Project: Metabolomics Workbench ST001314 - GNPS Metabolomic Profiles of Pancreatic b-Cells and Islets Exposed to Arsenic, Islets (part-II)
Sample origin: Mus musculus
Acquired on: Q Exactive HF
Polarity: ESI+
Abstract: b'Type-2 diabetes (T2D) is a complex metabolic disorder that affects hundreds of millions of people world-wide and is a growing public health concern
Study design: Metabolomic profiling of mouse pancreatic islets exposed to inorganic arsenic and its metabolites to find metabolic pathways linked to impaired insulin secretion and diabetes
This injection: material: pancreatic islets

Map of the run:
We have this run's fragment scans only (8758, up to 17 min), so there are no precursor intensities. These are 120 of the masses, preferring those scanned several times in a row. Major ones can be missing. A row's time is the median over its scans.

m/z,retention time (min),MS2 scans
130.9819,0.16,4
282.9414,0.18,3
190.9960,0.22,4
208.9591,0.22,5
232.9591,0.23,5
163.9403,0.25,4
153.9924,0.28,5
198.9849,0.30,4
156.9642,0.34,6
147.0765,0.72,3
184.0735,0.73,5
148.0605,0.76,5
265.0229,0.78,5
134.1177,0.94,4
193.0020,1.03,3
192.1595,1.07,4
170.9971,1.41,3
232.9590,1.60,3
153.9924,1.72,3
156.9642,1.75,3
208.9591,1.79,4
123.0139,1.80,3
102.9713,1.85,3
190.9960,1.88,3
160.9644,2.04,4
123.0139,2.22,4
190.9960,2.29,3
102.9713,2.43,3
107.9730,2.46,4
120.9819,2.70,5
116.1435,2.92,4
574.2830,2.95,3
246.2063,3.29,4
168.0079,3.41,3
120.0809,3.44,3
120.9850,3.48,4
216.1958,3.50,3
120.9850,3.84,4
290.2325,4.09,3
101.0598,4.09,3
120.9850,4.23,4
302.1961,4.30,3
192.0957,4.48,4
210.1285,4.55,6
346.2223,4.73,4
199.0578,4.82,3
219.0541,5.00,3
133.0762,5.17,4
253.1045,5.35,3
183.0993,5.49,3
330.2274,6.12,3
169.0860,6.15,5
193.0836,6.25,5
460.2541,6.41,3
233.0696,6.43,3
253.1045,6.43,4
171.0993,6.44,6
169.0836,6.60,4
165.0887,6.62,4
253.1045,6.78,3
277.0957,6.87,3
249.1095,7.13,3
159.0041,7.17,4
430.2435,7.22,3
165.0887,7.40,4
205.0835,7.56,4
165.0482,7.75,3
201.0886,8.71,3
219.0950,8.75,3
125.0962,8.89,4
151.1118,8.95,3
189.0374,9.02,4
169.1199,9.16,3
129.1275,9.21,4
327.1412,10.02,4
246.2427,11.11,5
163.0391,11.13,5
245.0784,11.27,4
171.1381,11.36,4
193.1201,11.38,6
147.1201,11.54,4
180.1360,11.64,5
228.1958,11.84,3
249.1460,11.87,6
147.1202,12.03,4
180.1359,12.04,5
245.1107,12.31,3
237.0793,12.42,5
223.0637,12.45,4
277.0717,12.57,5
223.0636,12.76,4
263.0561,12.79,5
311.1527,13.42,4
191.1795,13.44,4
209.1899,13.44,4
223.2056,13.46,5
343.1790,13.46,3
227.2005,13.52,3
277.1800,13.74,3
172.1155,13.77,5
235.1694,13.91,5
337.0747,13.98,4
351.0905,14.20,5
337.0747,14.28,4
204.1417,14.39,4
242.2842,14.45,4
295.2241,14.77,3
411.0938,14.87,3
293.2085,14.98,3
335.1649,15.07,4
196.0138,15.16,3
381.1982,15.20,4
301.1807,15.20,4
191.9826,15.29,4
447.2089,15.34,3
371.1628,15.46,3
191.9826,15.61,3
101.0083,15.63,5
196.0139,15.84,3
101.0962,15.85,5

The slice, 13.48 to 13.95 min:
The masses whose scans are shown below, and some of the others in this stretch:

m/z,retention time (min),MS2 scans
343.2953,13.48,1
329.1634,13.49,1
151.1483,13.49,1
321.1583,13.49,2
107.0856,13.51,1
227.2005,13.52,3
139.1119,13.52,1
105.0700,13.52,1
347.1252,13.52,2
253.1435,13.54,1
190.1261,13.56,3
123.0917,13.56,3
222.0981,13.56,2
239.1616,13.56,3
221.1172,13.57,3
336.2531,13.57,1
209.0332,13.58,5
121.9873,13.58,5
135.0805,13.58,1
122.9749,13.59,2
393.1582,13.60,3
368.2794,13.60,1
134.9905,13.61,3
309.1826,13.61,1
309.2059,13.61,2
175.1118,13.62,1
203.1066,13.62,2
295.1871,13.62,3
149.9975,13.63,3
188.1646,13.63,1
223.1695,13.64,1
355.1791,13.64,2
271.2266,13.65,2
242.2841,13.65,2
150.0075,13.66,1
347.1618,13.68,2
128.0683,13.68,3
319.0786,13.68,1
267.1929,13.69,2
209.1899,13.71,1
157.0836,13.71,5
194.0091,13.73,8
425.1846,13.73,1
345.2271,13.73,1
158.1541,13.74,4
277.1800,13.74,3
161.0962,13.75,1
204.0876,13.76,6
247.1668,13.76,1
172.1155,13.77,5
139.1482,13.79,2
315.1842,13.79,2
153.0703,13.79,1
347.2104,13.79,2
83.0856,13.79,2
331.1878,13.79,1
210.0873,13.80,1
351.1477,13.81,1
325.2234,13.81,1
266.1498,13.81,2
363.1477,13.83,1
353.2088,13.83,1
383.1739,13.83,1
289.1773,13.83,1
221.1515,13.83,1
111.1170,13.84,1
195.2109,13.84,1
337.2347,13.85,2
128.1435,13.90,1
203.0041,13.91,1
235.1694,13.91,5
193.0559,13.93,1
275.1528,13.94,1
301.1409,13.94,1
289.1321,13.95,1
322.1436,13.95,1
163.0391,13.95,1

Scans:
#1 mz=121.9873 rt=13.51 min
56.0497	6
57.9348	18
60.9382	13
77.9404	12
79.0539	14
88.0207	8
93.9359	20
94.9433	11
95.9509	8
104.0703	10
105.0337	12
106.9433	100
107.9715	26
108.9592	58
Reads as inorganic or metal-containing ion. Estimated probability 0.80.

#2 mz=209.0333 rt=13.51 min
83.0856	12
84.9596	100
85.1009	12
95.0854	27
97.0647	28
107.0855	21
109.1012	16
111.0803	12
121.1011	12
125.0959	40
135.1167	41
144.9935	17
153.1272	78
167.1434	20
Formula: undetermined. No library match.

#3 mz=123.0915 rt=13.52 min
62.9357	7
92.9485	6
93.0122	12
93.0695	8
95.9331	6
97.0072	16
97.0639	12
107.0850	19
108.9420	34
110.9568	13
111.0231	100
Formula: undetermined. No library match.

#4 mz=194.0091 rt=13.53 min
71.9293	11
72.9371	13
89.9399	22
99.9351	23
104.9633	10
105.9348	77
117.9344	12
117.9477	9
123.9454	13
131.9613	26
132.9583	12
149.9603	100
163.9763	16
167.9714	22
Reads as inorganic or metal-containing ion. Estimated probability 0.80.

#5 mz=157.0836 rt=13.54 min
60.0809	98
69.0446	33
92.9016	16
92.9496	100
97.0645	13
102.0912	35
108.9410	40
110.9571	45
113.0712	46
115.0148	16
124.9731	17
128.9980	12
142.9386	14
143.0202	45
Ion formula probably C6H14NaO3+. This spectrum alone may not be enough to confirm it.

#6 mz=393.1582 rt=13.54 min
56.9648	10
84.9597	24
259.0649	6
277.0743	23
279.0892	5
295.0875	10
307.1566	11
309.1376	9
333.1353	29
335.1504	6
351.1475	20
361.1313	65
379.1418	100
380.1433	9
Neutral losses: CH4O to 361.1313, C2H2O to 351.1475, C3H2O3 to 307.1566. Formula: undetermined. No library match.

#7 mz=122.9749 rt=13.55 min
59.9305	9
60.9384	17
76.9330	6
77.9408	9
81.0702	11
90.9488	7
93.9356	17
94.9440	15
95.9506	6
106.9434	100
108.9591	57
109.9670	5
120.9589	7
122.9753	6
Reads as inorganic or metal-containing ion. Estimated probability 0.80.

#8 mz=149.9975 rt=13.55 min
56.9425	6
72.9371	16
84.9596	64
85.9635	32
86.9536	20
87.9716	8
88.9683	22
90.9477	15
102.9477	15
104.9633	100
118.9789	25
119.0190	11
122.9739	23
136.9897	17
Reads as inorganic or metal-containing ion. Estimated probability 0.80.

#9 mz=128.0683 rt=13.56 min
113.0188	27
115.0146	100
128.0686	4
Ion formula C4H11NNaO2+; adduct and structure open. Another ion of the same compound would help confirm this. Some main peaks are unassigned, so the spectrum may be mixed.

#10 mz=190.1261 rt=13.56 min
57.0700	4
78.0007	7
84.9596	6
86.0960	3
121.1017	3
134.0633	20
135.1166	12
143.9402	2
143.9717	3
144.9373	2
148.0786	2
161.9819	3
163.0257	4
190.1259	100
Ion formula probably C9H20NOS+. Estimated probability 0.86.
Peak assignments: 190.1259 = C9H20NOS+ (precursor) | 148.0786 = C6H14NOS+ loss of C3H6 | 134.0633 = C5H12NOS+ loss of C4H8 | 121.1017 = C9H13+ | 86.0960 = C5H12N+ loss of C4H8OS | 78.0007 = CH4NOS+ loss of C8H16 | 57.0700 = C4H9+ loss of C5H11NOS

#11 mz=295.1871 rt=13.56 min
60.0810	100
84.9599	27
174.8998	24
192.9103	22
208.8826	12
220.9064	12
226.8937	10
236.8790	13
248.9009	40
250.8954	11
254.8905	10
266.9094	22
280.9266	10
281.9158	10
Ion formula probably C12H27N2O6+. This spectrum alone may not be enough to confirm it. Some main peaks are unassigned, so the spectrum may be mixed.

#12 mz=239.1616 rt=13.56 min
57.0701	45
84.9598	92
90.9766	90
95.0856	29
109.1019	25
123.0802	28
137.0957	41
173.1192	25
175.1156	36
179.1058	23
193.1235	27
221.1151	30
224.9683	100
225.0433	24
Formula: undetermined. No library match.

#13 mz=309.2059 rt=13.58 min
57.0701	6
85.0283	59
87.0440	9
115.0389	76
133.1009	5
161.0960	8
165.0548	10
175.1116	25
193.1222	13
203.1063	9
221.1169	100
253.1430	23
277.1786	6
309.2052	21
Ion formula C18H29O4+; adduct and structure open. Estimated probability 0.97.
Peak assignments: 309.2052 = C18H29O4+ (precursor) | 253.1430 = C14H21O4+ loss of C4H8 | 221.1169 = C13H17O3+ loss of C5H12O | 193.1222 = C12H17O2+ loss of C6H12O2 | 175.1116 = C12H15O+ loss of C6H14O3 | 165.0548 = C9H9O3+ loss of C9H20O | 161.0960 = C11H13O+ loss of C7H16O3 | 133.1009 = C10H13+ loss of C8H16O4 | 115.0389 = C5H7O3+ loss of C13H22O | 87.0440 = C4H7O2+ | 85.0283 = C4H5O2+ | 57.0701 = C4H9+

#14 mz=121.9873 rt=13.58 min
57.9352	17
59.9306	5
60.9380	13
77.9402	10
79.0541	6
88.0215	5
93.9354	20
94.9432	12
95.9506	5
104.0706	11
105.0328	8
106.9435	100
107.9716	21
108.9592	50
Reads as inorganic or metal-containing ion. Estimated probability 0.80.

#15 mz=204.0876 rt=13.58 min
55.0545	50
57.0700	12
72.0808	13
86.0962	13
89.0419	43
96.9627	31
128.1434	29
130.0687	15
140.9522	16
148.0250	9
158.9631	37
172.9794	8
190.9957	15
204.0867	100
Ion formula C9H18NS2+; adduct and structure open. This scan alone may not settle the call. Estimated probability 0.92.
Peak assignments: 204.0867 = C9H18NS2+ (precursor) | 148.0250 = C5H10NS2+ loss of C4H8 | 130.0687 = C6H12NS+ loss of C3H6S | 128.1434 = C8H18N+ loss of CS2 | 89.0419 = C4H9S+ loss of C5H9NS | 86.0962 = C5H12N+ loss of C4H6S2 | 72.0808 = C4H10N+ loss of C5H8S2 | 57.0700 = C4H9+ loss of C5H9NS2 | 55.0545 = C4H7+ loss of C5H11NS2

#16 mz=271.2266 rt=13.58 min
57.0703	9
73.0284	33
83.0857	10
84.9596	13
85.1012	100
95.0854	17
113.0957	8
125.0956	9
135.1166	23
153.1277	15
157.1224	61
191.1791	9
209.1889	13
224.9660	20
Ion formula probably C16H31O3+. Estimated probability 0.63.
Peak assignments: 209.1889 = C14H25O+ loss of C2H6O2 | 191.1791 = C14H23+ | 157.1224 = C9H17O2+ loss of C7H14O | 153.1277 = C10H17O+ loss of C6H14O2 | 135.1166 = C10H15+ | 125.0956 = C8H13O+ loss of C8H18O2 | 113.0957 = C7H13O+ loss of C9H18O2 | 95.0854 = C7H11+ loss of C9H20O3 | 85.1012 = C6H13+ loss of C10H18O3 | 83.0857 = C6H11+ loss of C10H20O3 | 73.0284 = C3H5O2+ loss of C13H26O | 57.0703 = C4H9+

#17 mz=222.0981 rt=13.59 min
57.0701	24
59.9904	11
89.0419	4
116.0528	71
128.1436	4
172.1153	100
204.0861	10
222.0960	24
Tentatively hydroxy N,N-dibutylcarbamodithioate, CCCCN(CCCC)C(=S)SO (C9H19NOS2, [M+H]+). Estimated probability 0.60. Likely class: Organonitrogen compounds.
Candidates for C9H19NOS2 [M+H]+, with the chance of each: hydroxy N,N-dibutylcarbamodithioate, CCCCN(CCCC)C(=S)SO 0.60 | something else 0.40
Peak assignments: 222.0960 = C9H20NOS2+ (precursor) | 172.1153 = C9H18NS+ loss of H2OS | 128.1436 = C8H18N+ loss of CH2OS2 | 116.0528 = C5H10NS+ loss of C4H10OS | 89.0419 = C4H9S+ loss of C5H11NOS | 59.9904 = CH2NS+ loss of C8H18OS | 57.0701 = C4H9+ loss of C5H11NOS2

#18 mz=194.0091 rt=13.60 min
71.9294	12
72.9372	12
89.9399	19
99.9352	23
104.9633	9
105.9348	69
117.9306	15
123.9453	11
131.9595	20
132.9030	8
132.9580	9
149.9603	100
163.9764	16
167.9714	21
Reads as inorganic or metal-containing ion. Estimated probability 0.80.

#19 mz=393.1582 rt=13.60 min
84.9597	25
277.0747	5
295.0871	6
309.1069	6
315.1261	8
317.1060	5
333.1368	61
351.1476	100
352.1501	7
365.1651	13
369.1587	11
Neutral losses: C2H2O to 351.1476, C2H4O2 to 333.1368. Formula: undetermined. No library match.

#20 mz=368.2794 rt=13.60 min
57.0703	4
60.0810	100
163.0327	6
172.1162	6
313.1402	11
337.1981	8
Ion formula C21H38NO4+; adduct and structure open. Estimated probability 0.96.
Peak assignments: 60.0810 = C3H10N+ | 57.0703 = C4H9+

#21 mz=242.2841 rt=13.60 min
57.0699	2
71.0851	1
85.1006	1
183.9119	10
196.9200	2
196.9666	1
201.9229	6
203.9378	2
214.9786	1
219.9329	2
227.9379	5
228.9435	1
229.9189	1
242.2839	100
Ion formula probably C16H36N+.

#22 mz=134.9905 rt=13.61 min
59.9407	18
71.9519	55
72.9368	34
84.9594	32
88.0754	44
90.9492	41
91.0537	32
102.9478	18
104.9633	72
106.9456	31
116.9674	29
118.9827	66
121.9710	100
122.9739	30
Reads as inorganic or metal-containing ion. Estimated probability 0.80.

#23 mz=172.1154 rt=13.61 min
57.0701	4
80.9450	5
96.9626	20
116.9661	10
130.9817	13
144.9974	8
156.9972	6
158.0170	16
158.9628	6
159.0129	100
Ion formula C9H18NS+; adduct and structure open. May be an in-source fragment. Some main peaks are unassigned, so the spectrum may be mixed.

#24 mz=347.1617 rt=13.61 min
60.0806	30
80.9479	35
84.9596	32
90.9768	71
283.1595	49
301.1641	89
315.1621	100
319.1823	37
Ion formula C18H28KO4+; adduct and structure open. Another ion of the same compound would help confirm this.

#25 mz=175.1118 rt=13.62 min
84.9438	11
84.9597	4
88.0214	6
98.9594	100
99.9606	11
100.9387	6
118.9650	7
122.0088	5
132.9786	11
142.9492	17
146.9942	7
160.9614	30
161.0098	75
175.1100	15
Ion formula probably C12H15O+. This spectrum alone may not be enough to confirm it. Some main peaks are unassigned, so the spectrum may be mixed.

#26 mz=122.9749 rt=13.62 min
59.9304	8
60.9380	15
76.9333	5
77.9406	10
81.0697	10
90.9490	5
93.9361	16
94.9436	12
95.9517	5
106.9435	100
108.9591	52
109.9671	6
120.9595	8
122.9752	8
Reads as inorganic or metal-containing ion. Estimated probability 0.80.

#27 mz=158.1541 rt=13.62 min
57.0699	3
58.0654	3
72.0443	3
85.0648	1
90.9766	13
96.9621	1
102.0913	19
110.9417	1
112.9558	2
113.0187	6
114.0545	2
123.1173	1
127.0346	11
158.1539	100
Ion formula probably C9H20NO+.

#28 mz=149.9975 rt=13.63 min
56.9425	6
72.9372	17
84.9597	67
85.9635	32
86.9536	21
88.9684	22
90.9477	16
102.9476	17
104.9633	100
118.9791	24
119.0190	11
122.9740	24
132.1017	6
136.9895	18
Reads as inorganic or metal-containing ion. Estimated probability 0.80.

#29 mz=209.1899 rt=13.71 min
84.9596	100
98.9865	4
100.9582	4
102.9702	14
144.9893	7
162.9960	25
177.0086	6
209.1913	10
Ion formula C14H25O+; adduct and structure open. Another ion of the same compound would help confirm this. Some main peaks are unassigned, so the spectrum may be mixed.

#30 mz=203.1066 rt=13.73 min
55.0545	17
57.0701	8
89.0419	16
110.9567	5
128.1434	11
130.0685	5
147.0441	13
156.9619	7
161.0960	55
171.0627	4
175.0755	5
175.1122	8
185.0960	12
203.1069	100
Ion formula C13H15O2+; adduct and structure open. Estimated probability 0.91.
Candidates for C13H14O2 [M+H]+, with the chance of each: octadecanoyl-[ACP], C=C(C)C1Cc2cc(C(C)=O)ccc2O1 0.15 | something else 0.85
Peak assignments: 203.1069 = C13H15O2+ (precursor) | 185.0960 = C13H13O+ loss of H2O | 175.1122 = C12H15O+ loss of CO | 175.0755 = C11H11O2+ loss of C2H4 | 161.0960 = C11H13O+ loss of C2H2O | 147.0441 = C9H7O2+ loss of C4H8 | 57.0701 = C4H9+ loss of C9H6O2 | 55.0545 = C4H7+ loss of C9H8O2

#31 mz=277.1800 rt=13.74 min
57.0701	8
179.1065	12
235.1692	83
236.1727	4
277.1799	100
Ion formula C17H25O3+; adduct and structure open. Estimated probability 0.99.
Peak assignments: 277.1799 = C17H25O3+ (precursor) | 235.1692 = C15H23O2+ loss of C2H2O | 179.1065 = C11H15O2+ loss of C6H10O | 57.0701 = C4H9+

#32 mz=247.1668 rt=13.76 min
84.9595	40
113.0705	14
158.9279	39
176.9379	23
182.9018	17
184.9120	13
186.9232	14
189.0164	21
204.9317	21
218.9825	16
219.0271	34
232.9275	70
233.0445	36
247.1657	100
Formula: undetermined. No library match.

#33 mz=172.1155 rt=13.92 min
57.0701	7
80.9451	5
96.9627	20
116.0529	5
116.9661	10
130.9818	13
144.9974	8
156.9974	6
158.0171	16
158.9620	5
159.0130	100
Ion formula C9H18NS+; adduct and structure open. May be an in-source fragment. Some main peaks are unassigned, so the spectrum may be mixed.

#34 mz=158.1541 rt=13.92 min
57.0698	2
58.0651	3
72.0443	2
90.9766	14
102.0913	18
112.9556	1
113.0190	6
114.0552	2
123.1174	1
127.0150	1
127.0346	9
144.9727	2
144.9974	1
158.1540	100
Ion formula probably C9H20NO+.

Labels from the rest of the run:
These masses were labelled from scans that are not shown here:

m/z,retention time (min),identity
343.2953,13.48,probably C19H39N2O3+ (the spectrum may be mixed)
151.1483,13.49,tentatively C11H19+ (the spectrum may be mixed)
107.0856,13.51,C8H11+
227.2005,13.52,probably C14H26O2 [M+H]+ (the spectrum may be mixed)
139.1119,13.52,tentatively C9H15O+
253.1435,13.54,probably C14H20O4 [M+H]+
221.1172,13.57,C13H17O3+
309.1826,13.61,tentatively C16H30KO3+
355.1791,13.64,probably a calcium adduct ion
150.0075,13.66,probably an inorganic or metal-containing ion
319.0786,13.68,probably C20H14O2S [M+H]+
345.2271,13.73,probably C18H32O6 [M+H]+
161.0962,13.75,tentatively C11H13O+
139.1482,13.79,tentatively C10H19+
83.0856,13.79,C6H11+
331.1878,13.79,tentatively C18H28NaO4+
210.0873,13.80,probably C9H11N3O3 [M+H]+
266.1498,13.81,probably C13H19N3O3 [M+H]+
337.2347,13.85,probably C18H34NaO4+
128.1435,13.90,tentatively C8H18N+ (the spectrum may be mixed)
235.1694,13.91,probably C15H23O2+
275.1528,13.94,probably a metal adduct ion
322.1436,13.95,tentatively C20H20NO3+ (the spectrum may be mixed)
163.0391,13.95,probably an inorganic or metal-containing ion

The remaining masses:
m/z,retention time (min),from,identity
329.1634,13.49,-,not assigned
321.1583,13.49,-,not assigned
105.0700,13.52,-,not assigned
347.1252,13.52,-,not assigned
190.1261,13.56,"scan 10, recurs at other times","tentatively C9H20NOS+ (perhaps background, or a peak's tail)"
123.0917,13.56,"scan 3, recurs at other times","not assigned (perhaps background, or a peak's tail)"
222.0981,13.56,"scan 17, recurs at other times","tentatively hydroxy N,N-dibutylcarbamodithioate, C9H19NOS2 [M+H]+, usually a lab contaminant (perhaps background, or a peak's tail)"
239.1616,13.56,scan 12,not assigned
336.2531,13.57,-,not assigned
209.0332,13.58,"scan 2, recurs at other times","not assigned (perhaps background, or a peak's tail)"
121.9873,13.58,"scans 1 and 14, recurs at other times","probably an inorganic or metal-containing ion (perhaps background, or a peak's tail)"
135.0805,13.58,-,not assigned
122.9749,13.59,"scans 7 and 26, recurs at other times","probably an inorganic or metal-containing ion (perhaps background, or a peak's tail)"
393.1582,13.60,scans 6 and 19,not assigned
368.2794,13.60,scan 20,C21H38NO4+
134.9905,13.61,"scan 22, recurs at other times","probably an inorganic or metal-containing ion (perhaps background, or a peak's tail)"
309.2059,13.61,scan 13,C18H29O4+
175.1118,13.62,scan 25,tentatively C12H15O+ (the spectrum may be mixed)
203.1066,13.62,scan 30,C13H15O2+
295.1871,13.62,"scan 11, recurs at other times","tentatively C12H27N2O6+ (the spectrum may be mixed) (perhaps background, or a peak's tail)"
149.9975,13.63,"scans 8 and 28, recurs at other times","probably an inorganic or metal-containing ion (perhaps background, or a peak's tail)"
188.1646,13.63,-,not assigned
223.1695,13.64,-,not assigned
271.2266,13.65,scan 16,tentatively C16H31O3+
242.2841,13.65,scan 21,tentatively C16H36N+
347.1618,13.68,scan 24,probably C18H28KO4+
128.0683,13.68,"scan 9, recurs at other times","probably C4H11NNaO2+ (the spectrum may be mixed) (perhaps background, or a peak's tail)"
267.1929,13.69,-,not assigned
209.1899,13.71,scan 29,probably C14H25O+ (the spectrum may be mixed)
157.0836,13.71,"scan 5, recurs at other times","tentatively C6H14NaO3+ (perhaps background, or a peak's tail)"
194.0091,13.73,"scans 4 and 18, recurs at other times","probably an inorganic or metal-containing ion (perhaps background, or a peak's tail)"
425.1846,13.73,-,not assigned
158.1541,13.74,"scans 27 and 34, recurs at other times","tentatively C9H20NO+ (perhaps background, or a peak's tail)"
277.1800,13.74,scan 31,C17H25O3+
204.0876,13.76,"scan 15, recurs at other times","probably C9H18NS2+ (perhaps background, or a peak's tail)"
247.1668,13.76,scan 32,not assigned
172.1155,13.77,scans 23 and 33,probably C9H18NS+ (the spectrum may be mixed)
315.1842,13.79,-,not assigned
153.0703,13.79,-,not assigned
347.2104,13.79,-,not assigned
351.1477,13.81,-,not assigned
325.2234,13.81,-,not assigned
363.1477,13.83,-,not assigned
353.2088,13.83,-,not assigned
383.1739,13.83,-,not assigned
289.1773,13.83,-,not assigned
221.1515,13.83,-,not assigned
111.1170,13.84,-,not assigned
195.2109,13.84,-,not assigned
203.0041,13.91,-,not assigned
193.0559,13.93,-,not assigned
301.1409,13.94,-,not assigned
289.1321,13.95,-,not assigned